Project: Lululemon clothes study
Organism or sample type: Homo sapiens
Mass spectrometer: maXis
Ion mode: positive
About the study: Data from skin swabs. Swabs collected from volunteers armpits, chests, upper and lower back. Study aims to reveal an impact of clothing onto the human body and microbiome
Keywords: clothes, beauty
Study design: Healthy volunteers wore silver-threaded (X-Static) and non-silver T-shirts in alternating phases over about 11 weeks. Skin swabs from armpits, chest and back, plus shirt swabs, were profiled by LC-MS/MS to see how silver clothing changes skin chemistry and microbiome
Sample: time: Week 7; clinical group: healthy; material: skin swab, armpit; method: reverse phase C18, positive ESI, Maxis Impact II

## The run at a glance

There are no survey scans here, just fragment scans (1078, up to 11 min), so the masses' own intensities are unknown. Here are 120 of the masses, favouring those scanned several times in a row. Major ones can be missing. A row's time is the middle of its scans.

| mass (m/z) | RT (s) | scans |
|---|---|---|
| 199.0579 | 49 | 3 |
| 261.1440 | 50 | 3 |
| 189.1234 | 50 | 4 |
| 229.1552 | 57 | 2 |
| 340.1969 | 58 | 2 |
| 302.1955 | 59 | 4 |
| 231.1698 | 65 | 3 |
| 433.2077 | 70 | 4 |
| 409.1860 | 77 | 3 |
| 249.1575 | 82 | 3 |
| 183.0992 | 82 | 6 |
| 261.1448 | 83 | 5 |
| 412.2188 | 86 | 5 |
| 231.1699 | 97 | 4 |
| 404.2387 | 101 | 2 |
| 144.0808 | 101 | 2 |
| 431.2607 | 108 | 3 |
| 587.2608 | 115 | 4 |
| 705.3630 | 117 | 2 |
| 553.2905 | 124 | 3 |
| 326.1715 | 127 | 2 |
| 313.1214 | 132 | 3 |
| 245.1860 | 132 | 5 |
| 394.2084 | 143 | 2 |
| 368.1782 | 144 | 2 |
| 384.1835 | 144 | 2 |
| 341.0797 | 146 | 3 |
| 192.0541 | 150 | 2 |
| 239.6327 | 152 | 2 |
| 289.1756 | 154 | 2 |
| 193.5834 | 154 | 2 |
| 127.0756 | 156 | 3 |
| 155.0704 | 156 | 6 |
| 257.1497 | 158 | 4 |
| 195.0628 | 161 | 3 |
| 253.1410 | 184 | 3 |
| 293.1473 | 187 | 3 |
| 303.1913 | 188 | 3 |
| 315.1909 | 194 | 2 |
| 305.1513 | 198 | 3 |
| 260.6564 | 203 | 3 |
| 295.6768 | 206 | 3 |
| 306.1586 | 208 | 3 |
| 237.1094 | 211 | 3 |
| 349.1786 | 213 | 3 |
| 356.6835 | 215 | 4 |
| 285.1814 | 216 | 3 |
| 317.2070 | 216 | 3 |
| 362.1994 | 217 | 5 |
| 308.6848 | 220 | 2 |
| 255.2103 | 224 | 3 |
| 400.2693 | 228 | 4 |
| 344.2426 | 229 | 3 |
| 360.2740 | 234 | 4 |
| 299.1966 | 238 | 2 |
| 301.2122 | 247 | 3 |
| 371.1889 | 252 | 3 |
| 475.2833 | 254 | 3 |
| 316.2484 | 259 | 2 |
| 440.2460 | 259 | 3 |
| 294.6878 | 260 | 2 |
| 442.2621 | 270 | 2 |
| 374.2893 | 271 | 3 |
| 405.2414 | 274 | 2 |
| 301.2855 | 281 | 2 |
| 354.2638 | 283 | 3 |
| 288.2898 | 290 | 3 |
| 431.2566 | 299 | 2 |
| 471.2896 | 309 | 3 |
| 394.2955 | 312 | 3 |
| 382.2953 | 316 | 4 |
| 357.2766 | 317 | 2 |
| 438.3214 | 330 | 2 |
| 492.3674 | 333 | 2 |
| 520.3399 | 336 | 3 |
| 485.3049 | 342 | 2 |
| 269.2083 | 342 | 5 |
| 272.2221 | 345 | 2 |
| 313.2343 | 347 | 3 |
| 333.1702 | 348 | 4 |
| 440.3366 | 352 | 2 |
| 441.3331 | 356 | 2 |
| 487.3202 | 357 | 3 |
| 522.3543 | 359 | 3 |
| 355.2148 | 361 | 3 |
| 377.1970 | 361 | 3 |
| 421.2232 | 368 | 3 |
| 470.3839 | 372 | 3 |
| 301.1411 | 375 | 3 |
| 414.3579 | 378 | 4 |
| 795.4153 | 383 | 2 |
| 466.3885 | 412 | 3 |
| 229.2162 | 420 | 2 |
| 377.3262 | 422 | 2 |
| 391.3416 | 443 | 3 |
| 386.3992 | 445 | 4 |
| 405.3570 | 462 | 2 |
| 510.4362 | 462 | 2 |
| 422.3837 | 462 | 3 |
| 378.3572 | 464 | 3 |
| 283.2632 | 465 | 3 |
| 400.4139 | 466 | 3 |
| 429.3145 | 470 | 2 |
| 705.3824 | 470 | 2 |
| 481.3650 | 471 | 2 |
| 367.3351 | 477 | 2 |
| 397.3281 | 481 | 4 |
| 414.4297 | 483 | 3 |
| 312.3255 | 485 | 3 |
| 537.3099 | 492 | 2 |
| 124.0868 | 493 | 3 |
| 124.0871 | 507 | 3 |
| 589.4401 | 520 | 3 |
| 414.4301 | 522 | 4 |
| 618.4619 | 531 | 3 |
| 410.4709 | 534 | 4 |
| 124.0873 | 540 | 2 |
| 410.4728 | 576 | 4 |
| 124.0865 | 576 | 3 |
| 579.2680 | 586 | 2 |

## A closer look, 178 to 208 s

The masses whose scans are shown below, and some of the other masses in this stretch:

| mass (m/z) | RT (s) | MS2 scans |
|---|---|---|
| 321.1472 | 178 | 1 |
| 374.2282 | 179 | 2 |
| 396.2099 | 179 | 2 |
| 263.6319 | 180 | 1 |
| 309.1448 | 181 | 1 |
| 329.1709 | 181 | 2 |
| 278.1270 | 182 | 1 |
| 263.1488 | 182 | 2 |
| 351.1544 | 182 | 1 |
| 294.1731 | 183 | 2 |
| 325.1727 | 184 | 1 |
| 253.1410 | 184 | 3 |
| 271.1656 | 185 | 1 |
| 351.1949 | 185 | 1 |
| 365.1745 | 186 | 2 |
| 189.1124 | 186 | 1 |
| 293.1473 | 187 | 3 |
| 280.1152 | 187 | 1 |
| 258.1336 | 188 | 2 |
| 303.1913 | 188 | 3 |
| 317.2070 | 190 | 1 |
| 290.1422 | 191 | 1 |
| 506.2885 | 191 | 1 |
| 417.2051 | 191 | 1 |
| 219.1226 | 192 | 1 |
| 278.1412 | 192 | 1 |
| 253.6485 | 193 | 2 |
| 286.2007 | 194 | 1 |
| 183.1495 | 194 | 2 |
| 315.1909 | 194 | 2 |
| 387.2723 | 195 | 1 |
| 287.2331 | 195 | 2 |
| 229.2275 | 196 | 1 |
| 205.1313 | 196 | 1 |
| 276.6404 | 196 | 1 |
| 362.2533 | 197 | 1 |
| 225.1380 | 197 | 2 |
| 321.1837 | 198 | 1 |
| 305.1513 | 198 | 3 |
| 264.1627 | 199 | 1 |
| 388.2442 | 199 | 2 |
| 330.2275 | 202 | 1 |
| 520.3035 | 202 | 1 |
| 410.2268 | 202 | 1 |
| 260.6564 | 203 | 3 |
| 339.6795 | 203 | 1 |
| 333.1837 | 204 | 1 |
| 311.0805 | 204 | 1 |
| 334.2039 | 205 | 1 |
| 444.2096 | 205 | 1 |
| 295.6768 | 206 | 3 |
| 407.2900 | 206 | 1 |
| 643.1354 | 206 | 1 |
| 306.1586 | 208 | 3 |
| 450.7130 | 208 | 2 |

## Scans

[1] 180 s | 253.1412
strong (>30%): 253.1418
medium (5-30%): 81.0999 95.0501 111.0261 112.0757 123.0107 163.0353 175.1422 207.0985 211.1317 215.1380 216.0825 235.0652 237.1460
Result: Ion formula probably C12H22NaO4+. A better scan would help confirm this.

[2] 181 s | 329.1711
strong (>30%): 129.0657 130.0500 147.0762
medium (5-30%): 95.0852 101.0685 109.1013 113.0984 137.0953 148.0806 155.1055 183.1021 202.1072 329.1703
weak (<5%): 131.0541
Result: Ion C15H25N2O6+, likely [M+H]+ of C15H24N2O6; structure open.
Assigned peaks:
- 95.0852 = C7H11+
- 109.1013 = C8H13+
- 129.0657 = C5H9N2O2+
- 130.0500 = C5H8NO3+ (loss of C10H17NO3)
- 137.0953 = C9H13O+ (loss of C6H12N2O5)
- 147.0762 = C5H11N2O3+ (loss of C10H14O3)
- 155.1055 = C9H15O2+ (loss of C6H10N2O4)
- 183.1021 = C10H15O3+ (loss of C5H10N2O3)
- 202.1072 = C9H16NO4+ (loss of C6H9NO2)
- 329.1703 = precursor

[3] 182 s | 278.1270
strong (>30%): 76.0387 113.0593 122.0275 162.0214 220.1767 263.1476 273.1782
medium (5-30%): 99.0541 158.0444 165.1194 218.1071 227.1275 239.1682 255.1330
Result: Losses from the precursor: C2H4O2 to 218.1071. Fragments with one fitting formula: 76.0387 C2H6NO2+.

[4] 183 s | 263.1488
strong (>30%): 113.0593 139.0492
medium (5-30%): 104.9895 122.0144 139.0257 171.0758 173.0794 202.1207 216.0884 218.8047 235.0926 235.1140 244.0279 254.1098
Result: Ion formula probably C12H23O6+. A better scan would help confirm this. Some main peaks are unassigned, so the spectrum may be mixed.

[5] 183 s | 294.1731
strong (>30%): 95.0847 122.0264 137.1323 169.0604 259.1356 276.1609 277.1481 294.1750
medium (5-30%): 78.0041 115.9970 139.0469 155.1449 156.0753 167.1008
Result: Ion formula probably C13H28NO4S+.
Assigned peaks:
- 95.0847 = C7H11+
- 122.0264 = C3H8NO2S+ (loss of C10H20O2)
- 137.1323 = C10H17+
- 155.1449 = C10H19O+ (loss of C3H9NO3S)
- 259.1356 = C13H23O3S+ (loss of H2O + NH3)
- 276.1609 = C13H26NO3S+ (loss of H2O)
- 277.1481 = C13H25O4S+ (loss of NH3)
- 294.1750 = precursor

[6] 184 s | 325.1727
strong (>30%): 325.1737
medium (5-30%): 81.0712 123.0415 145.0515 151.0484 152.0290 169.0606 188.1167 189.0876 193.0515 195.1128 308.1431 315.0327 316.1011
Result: Ion C14H26N2NaO5+, likely [M+Na]+ of C14H26N2O5; structure open. Another ion of the same compound would help confirm this.
Assigned peaks:
- 81.0712 = C6H9+
- 325.1737 = precursor

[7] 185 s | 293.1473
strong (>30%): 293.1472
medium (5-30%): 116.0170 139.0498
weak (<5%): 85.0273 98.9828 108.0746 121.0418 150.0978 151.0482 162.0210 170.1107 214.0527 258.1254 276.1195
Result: Ion C13H22N2NaO4+, likely [M+Na]+ of C13H22N2O4; structure open. Another ion of the same compound would help confirm this.
Assigned peaks:
- 151.0482 = C5H8N2NaO2+ (loss of C8H14O2)
- 276.1195 = C13H19NNaO4+ (loss of NH3)
- 293.1472 = precursor

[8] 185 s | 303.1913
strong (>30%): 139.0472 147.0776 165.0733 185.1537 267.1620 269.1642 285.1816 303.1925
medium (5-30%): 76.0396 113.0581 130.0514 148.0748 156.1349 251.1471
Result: Elutes with scan 6, and the two masses fit one molecule, C14H26N2O5, as [M+Na]+ there and [M+H]+ here. That would make the ion C14H27N2O5+.

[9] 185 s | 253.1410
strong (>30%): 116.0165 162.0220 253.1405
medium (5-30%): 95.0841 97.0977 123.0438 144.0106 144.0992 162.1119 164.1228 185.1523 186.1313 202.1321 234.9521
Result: Ion formula probably C12H22NaO4+. A better scan would help confirm this. Some main peaks are unassigned, so the spectrum may be mixed.

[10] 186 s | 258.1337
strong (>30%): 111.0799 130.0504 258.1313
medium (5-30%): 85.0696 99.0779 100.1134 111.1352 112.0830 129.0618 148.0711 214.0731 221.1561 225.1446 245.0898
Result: Ion C12H20NO5+, likely [M+H]+ of C12H19NO5; structure open. A better scan would help confirm this.
Assigned peaks:
- 100.1134 = C6H14N+ (loss of C6H6O5)
- 111.0799 = C7H11O+ (loss of C5H9NO4)
- 130.0504 = C5H8NO3+ (loss of C7H12O2)
- 214.0731 = C9H12NO5+ (loss of C3H8)
- 258.1313 = precursor
Structure candidates for C12H19NO5 [M+H]+, most likely first:
- 2-[[(E)-hept-5-enoyl]amino]pentanedioic acid, CC=CCCCC(=O)NC(CCC(=O)O)C(=O)O: 14%
- 2-(hept-6-enoylamino)pentanedioic acid, C=CCCCCC(=O)NC(CCC(=O)O)C(=O)O: 13%
- 2-[[(E)-hept-2-enoyl]amino]pentanedioic acid, CCCCC=CC(=O)NC(CCC(=O)O)C(=O)O: 9%
- something else: 64%

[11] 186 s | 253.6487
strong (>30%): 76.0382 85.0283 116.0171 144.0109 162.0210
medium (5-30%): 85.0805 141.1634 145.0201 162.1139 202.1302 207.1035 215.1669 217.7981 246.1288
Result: No confident match or formula.

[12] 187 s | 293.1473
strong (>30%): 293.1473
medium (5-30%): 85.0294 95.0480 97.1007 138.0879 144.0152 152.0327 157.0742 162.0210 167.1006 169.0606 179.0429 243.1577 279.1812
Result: Ion C13H22N2NaO4+, likely [M+Na]+ of C13H22N2O4; structure open. Another ion of the same compound would help confirm this.
Assigned peaks:
- 85.0294 = C4H5O2+
- 97.1007 = C7H13+ (loss of C6H9N2NaO4)
- 138.0879 = C6H13NNaO+ (loss of C7H9NO3)
- 179.0429 = C6H8N2NaO3+ (loss of C7H14O)
- 293.1473 = precursor

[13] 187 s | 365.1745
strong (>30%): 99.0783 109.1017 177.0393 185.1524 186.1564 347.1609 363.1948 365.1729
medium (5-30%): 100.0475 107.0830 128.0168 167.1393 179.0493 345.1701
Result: Losses from the precursor: HF to 345.1701.

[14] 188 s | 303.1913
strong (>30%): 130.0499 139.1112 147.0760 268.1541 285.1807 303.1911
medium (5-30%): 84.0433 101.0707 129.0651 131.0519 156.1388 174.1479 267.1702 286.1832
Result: Comes out with scan 6, and the two masses fit one molecule, C14H26N2O5, as [M+Na]+ there and [M+H]+ here. So this ion is probably C14H27N2O5+.
Assigned peaks:
- 84.0433 = C4H6NO+
- 101.0707 = C4H9N2O+
- 129.0651 = C5H9N2O2+ (loss of C9H18O3)
- 130.0499 = C5H8NO3+ (loss of C9H19NO2)
- 139.1112 = C9H15O+ (loss of C5H12N2O4)
- 147.0760 = C5H11N2O3+ (loss of C9H16O2)
- 156.1388 = C9H18NO+ (loss of C5H9NO4)
- 174.1479 = C9H20NO2+ (loss of C5H7NO3)
- 267.1702 = C14H23N2O3+ (loss of 2 H2O)
- 268.1541 = C14H22NO4+ (loss of H2O + NH3)
- 285.1807 = C14H25N2O4+ (loss of H2O)
- 303.1911 = precursor

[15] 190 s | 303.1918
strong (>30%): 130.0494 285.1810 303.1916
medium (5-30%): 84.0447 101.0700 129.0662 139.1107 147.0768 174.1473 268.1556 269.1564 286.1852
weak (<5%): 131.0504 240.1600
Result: Appears at about the same time as scan 6, and together they fit one molecule, C14H26N2O5, as [M+Na]+ there and [M+H]+ here. The ion is then C14H27N2O5+.
Assigned peaks:
- 84.0447 = C4H6NO+
- 101.0700 = C4H9N2O+
- 129.0662 = C5H9N2O2+ (loss of C9H18O3)
- 130.0494 = C5H8NO3+ (loss of C9H19NO2)
- 139.1107 = C9H15O+ (loss of C5H12N2O4)
- 147.0768 = C5H11N2O3+ (loss of C9H16O2)
- 174.1473 = C9H20NO2+ (loss of C5H7NO3)
- 240.1600 = C13H22NO3+ (loss of CH5NO2)
- 268.1556 = C14H22NO4+ (loss of H2O + NH3)
- 285.1810 = C14H25N2O4+ (loss of H2O)
- 303.1916 = precursor

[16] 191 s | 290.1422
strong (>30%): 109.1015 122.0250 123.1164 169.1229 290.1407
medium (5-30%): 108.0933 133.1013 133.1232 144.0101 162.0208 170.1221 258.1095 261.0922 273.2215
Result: Fragments with one fitting formula: 133.1232 C7H17O2+. Candidate ion formulas, none certain: C13H24NO4S+ 0.16.

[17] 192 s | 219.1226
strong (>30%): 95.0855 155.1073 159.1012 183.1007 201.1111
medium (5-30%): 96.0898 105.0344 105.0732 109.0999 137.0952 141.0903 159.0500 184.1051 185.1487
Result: Ion formula probably C10H19O5+.
Assigned peaks:
- 95.0855 = C7H11+ (loss of C3H8O5)
- 105.0344 = C7H5O+
- 109.0999 = C8H13+ (loss of C2H6O5)
- 137.0952 = C9H13O+
- 141.0903 = C8H13O2+ (loss of C2H6O3)
- 155.1073 = C9H15O2+ (loss of CH2O2 + H2O)
- 159.1012 = C8H15O3+ (loss of C2H4O2)
- 183.1007 = C10H15O3+ (loss of 2 H2O)
- 201.1111 = C10H17O4+ (loss of H2O)

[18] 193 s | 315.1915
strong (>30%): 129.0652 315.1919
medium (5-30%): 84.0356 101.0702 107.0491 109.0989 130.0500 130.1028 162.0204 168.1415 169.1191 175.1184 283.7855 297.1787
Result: Ion C15H27N2O5+, likely [M+H]+ of C15H26N2O5; structure open. A better scan would help confirm this.
Assigned peaks:
- 101.0702 = C4H9N2O+
- 107.0491 = C7H7O+
- 129.0652 = C5H9N2O2+ (loss of C10H18O3)
- 130.0500 = C5H8NO3+ (loss of C10H19NO2)
- 297.1787 = C15H25N2O4+ (loss of H2O)
- 315.1919 = precursor

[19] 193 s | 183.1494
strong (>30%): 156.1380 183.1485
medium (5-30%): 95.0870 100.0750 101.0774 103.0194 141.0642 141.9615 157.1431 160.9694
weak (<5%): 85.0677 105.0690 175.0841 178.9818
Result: Ion C10H19N2O+, likely [M+H]+ of C10H18N2O; structure open. A better scan would help confirm this.
Assigned peaks:
- 95.0870 = C7H11+ (loss of C3H8N2O)
- 100.0750 = C5H10NO+ (loss of C5H9N)
- 105.0690 = C8H9+
- 156.1380 = C9H18NO+ (loss of HCN)
- 183.1485 = precursor

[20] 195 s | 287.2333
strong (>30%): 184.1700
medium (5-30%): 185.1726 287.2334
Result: Likely carboxymethyl-dimethyl-[3-(octanoylamino)propyl]azanium, CCCCCCCC(=O)NCCC[N+](C)(C)CC(=O)[O-] (C15H30N2O3, [M+H]+).
Assigned peaks:
- 184.1700 = C11H22NO+ (*CCCNC(=O)CCCCCCC)
- 287.2334 = precursor
Structure candidates for C15H30N2O3 [M+H]+, most likely first:
- carboxymethyl-dimethyl-[3-(octanoylamino)propyl]azanium, CCCCCCCC(=O)NCCC[N+](C)(C)CC(=O)[O-]: 82%
- something else: 18%

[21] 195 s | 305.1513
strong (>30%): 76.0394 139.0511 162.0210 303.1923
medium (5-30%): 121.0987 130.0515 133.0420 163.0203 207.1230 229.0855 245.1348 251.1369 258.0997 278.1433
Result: Losses from the precursor: HCN to 278.1433. Fragments with one fitting formula: 76.0394 C2H6NO2+.

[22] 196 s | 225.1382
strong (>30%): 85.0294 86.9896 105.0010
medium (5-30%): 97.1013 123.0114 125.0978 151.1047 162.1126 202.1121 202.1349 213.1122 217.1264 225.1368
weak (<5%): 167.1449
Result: Fragments with one fitting formula: 97.1013 C7H13+.

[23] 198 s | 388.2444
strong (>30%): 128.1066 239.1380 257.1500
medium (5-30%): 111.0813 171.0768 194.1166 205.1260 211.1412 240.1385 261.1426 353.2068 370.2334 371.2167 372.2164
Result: Ion formula probably C18H34N3O6+.
Assigned peaks:
- 111.0813 = C7H11O+
- 128.1066 = C7H14NO+
- 171.0768 = C7H11N2O3+
- 194.1166 = C11H16NO2+ (loss of C7H18N2O4)
- 239.1380 = C12H19N2O3+ (loss of C6H15NO3)
- 257.1500 = C12H21N2O4+ (loss of C6H13NO2)
- 261.1426 = C11H21N2O5+ (loss of C7H13NO)
- 353.2068 = C18H29N2O5+ (loss of H2O + NH3)
- 370.2334 = C18H32N3O5+ (loss of H2O)
- 371.2167 = C18H31N2O6+ (loss of NH3)
- 372.2164 = C17H30N3O6+ (loss of CH4)

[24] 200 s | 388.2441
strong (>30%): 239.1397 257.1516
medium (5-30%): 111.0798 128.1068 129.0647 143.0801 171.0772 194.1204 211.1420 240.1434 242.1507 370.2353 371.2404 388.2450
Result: Ion C18H34N3O6+, likely [M+H]+ of C18H33N3O6; structure open.
Assigned peaks:
- 111.0798 = C7H11O+
- 128.1068 = C7H14NO+
- 129.0647 = C5H9N2O2+
- 143.0801 = C6H11N2O2+
- 171.0772 = C7H11N2O3+
- 211.1420 = C11H19N2O2+ (loss of C7H15NO4)
- 239.1397 = C12H19N2O3+ (loss of C6H15NO3)
- 242.1507 = C11H20N3O3+ (loss of C7H14O3)
- 370.2353 = C18H32N3O5+ (loss of H2O)
- 388.2450 = precursor

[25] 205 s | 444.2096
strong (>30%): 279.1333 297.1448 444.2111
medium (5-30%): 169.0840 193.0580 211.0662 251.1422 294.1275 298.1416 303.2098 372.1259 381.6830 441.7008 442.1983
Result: Unknown.

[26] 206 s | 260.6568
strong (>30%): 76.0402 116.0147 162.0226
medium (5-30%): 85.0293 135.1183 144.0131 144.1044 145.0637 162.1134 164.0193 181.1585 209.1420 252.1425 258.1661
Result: No confident match or formula.

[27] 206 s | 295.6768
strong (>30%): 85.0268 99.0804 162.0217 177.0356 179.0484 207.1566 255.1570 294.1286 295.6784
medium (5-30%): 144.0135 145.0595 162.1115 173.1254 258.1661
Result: No annotation.

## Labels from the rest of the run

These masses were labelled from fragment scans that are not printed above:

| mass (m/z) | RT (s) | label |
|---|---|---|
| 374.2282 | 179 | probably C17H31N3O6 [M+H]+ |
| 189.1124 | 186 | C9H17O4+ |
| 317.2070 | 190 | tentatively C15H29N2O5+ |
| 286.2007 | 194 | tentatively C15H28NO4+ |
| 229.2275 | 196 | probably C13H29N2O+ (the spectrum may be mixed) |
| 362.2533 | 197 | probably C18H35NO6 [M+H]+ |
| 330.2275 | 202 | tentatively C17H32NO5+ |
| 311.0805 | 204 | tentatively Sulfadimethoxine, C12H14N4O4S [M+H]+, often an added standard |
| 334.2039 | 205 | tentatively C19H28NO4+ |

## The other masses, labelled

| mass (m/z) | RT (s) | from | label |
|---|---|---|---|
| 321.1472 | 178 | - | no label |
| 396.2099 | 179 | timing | probably [M+Na]+ of the molecule that gives 374.2282 (C17H31N3O6) |
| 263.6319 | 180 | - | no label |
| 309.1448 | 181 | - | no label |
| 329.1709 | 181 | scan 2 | probably C15H24N2O6 [M+H]+ |
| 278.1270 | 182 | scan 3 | no label |
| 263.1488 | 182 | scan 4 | tentatively C12H23O6+ (the spectrum may be mixed) |
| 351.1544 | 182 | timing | probably [M+Na]+ of the molecule that gives 329.1709 (C15H24N2O6) |
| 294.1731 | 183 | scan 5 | tentatively C13H28NO4S+ |
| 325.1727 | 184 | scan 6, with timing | probably [M+Na]+ of the molecule that gives 303.1913 (C14H26N2O5) |
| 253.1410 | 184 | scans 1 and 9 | tentatively C12H22NaO4+ |
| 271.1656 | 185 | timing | probably [M+H]+ of the molecule that gives 293.1473 (C13H22N2O4) |
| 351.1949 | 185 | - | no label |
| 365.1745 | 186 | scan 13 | no label |
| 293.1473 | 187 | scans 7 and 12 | probably C13H22N2O4 [M+Na]+ |
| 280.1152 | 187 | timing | probably [M+Na]+ of the molecule that gives 258.1336 (C12H19NO5) |
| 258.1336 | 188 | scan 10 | probably C12H19NO5 [M+H]+ |
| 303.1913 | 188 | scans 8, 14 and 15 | probably C14H26N2O5 [M+H]+ |
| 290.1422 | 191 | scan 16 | no label |
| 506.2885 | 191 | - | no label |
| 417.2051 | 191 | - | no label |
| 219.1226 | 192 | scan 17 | tentatively C10H19O5+ |
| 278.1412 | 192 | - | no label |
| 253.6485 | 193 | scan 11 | no label |
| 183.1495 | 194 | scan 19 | probably C10H18N2O [M+H]+ |
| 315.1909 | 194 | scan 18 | probably C15H26N2O5 [M+H]+ |
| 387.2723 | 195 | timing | probably [2M+Na]+ of the molecule that gives 183.1495 (C10H18N2O) |
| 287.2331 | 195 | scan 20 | likely carboxymethyl-dimethyl-[3-(octanoylamino)propyl]azanium, C15H30N2O3 [M+H]+, usually a lab contaminant |
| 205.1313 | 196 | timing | probably [M+Na]+ of the molecule that gives 183.1495 (C10H18N2O) |
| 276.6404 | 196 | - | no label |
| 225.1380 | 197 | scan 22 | no label |
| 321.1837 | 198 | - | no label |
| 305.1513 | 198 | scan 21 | no label |
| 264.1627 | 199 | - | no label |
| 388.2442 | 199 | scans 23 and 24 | probably C18H33N3O6 [M+H]+ |
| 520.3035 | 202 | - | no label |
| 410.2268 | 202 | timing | probably [M+Na]+ of the molecule that gives 388.2442 (C18H33N3O6) |
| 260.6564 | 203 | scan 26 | no label |
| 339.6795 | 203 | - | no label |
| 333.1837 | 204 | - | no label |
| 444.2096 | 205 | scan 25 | no label |
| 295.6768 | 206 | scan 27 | no label |
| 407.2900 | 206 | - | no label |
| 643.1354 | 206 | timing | probably [2M+Na]+ of the molecule that gives 311.0805 (tentatively Sulfadimethoxine), often an added standard |
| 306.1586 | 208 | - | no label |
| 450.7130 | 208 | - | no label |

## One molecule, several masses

- At 179 s, 2 masses probably come from one molecule, C17H31N3O6: 374.2282 [M+H]+ and 396.2099 [M+Na]+.
- At 181 s, 2 masses probably come from one molecule, C15H24N2O6: 329.1709 [M+H]+ and 351.1544 [M+Na]+.
- At 187 s, 2 masses probably come from one molecule, C13H22N2O4: 293.1473 [M+Na]+ and 271.1656 [M+H]+.
- At 188 s, 2 masses probably come from one molecule, C12H19NO5: 258.1336 [M+H]+ and 280.1152 [M+Na]+.
- At 188 s, 2 masses probably come from one molecule, C14H26N2O5: 303.1913 [M+H]+ and 325.1727 [M+Na]+.
- At 194 s, 3 masses probably come from one molecule, C10H18N2O: 183.1495 [M+H]+, 205.1313 [M+Na]+ and 387.2723 [2M+Na]+.
- At 199 s, 2 masses probably come from one molecule, C18H33N3O6: 388.2442 [M+H]+ and 410.2268 [M+Na]+.
- At 204 s, 2 masses probably come from one molecule, tentatively Sulfadimethoxine (C12H14N4O4S), often an added standard: 311.0805 [M+H]+ and 643.1354 [2M+Na]+.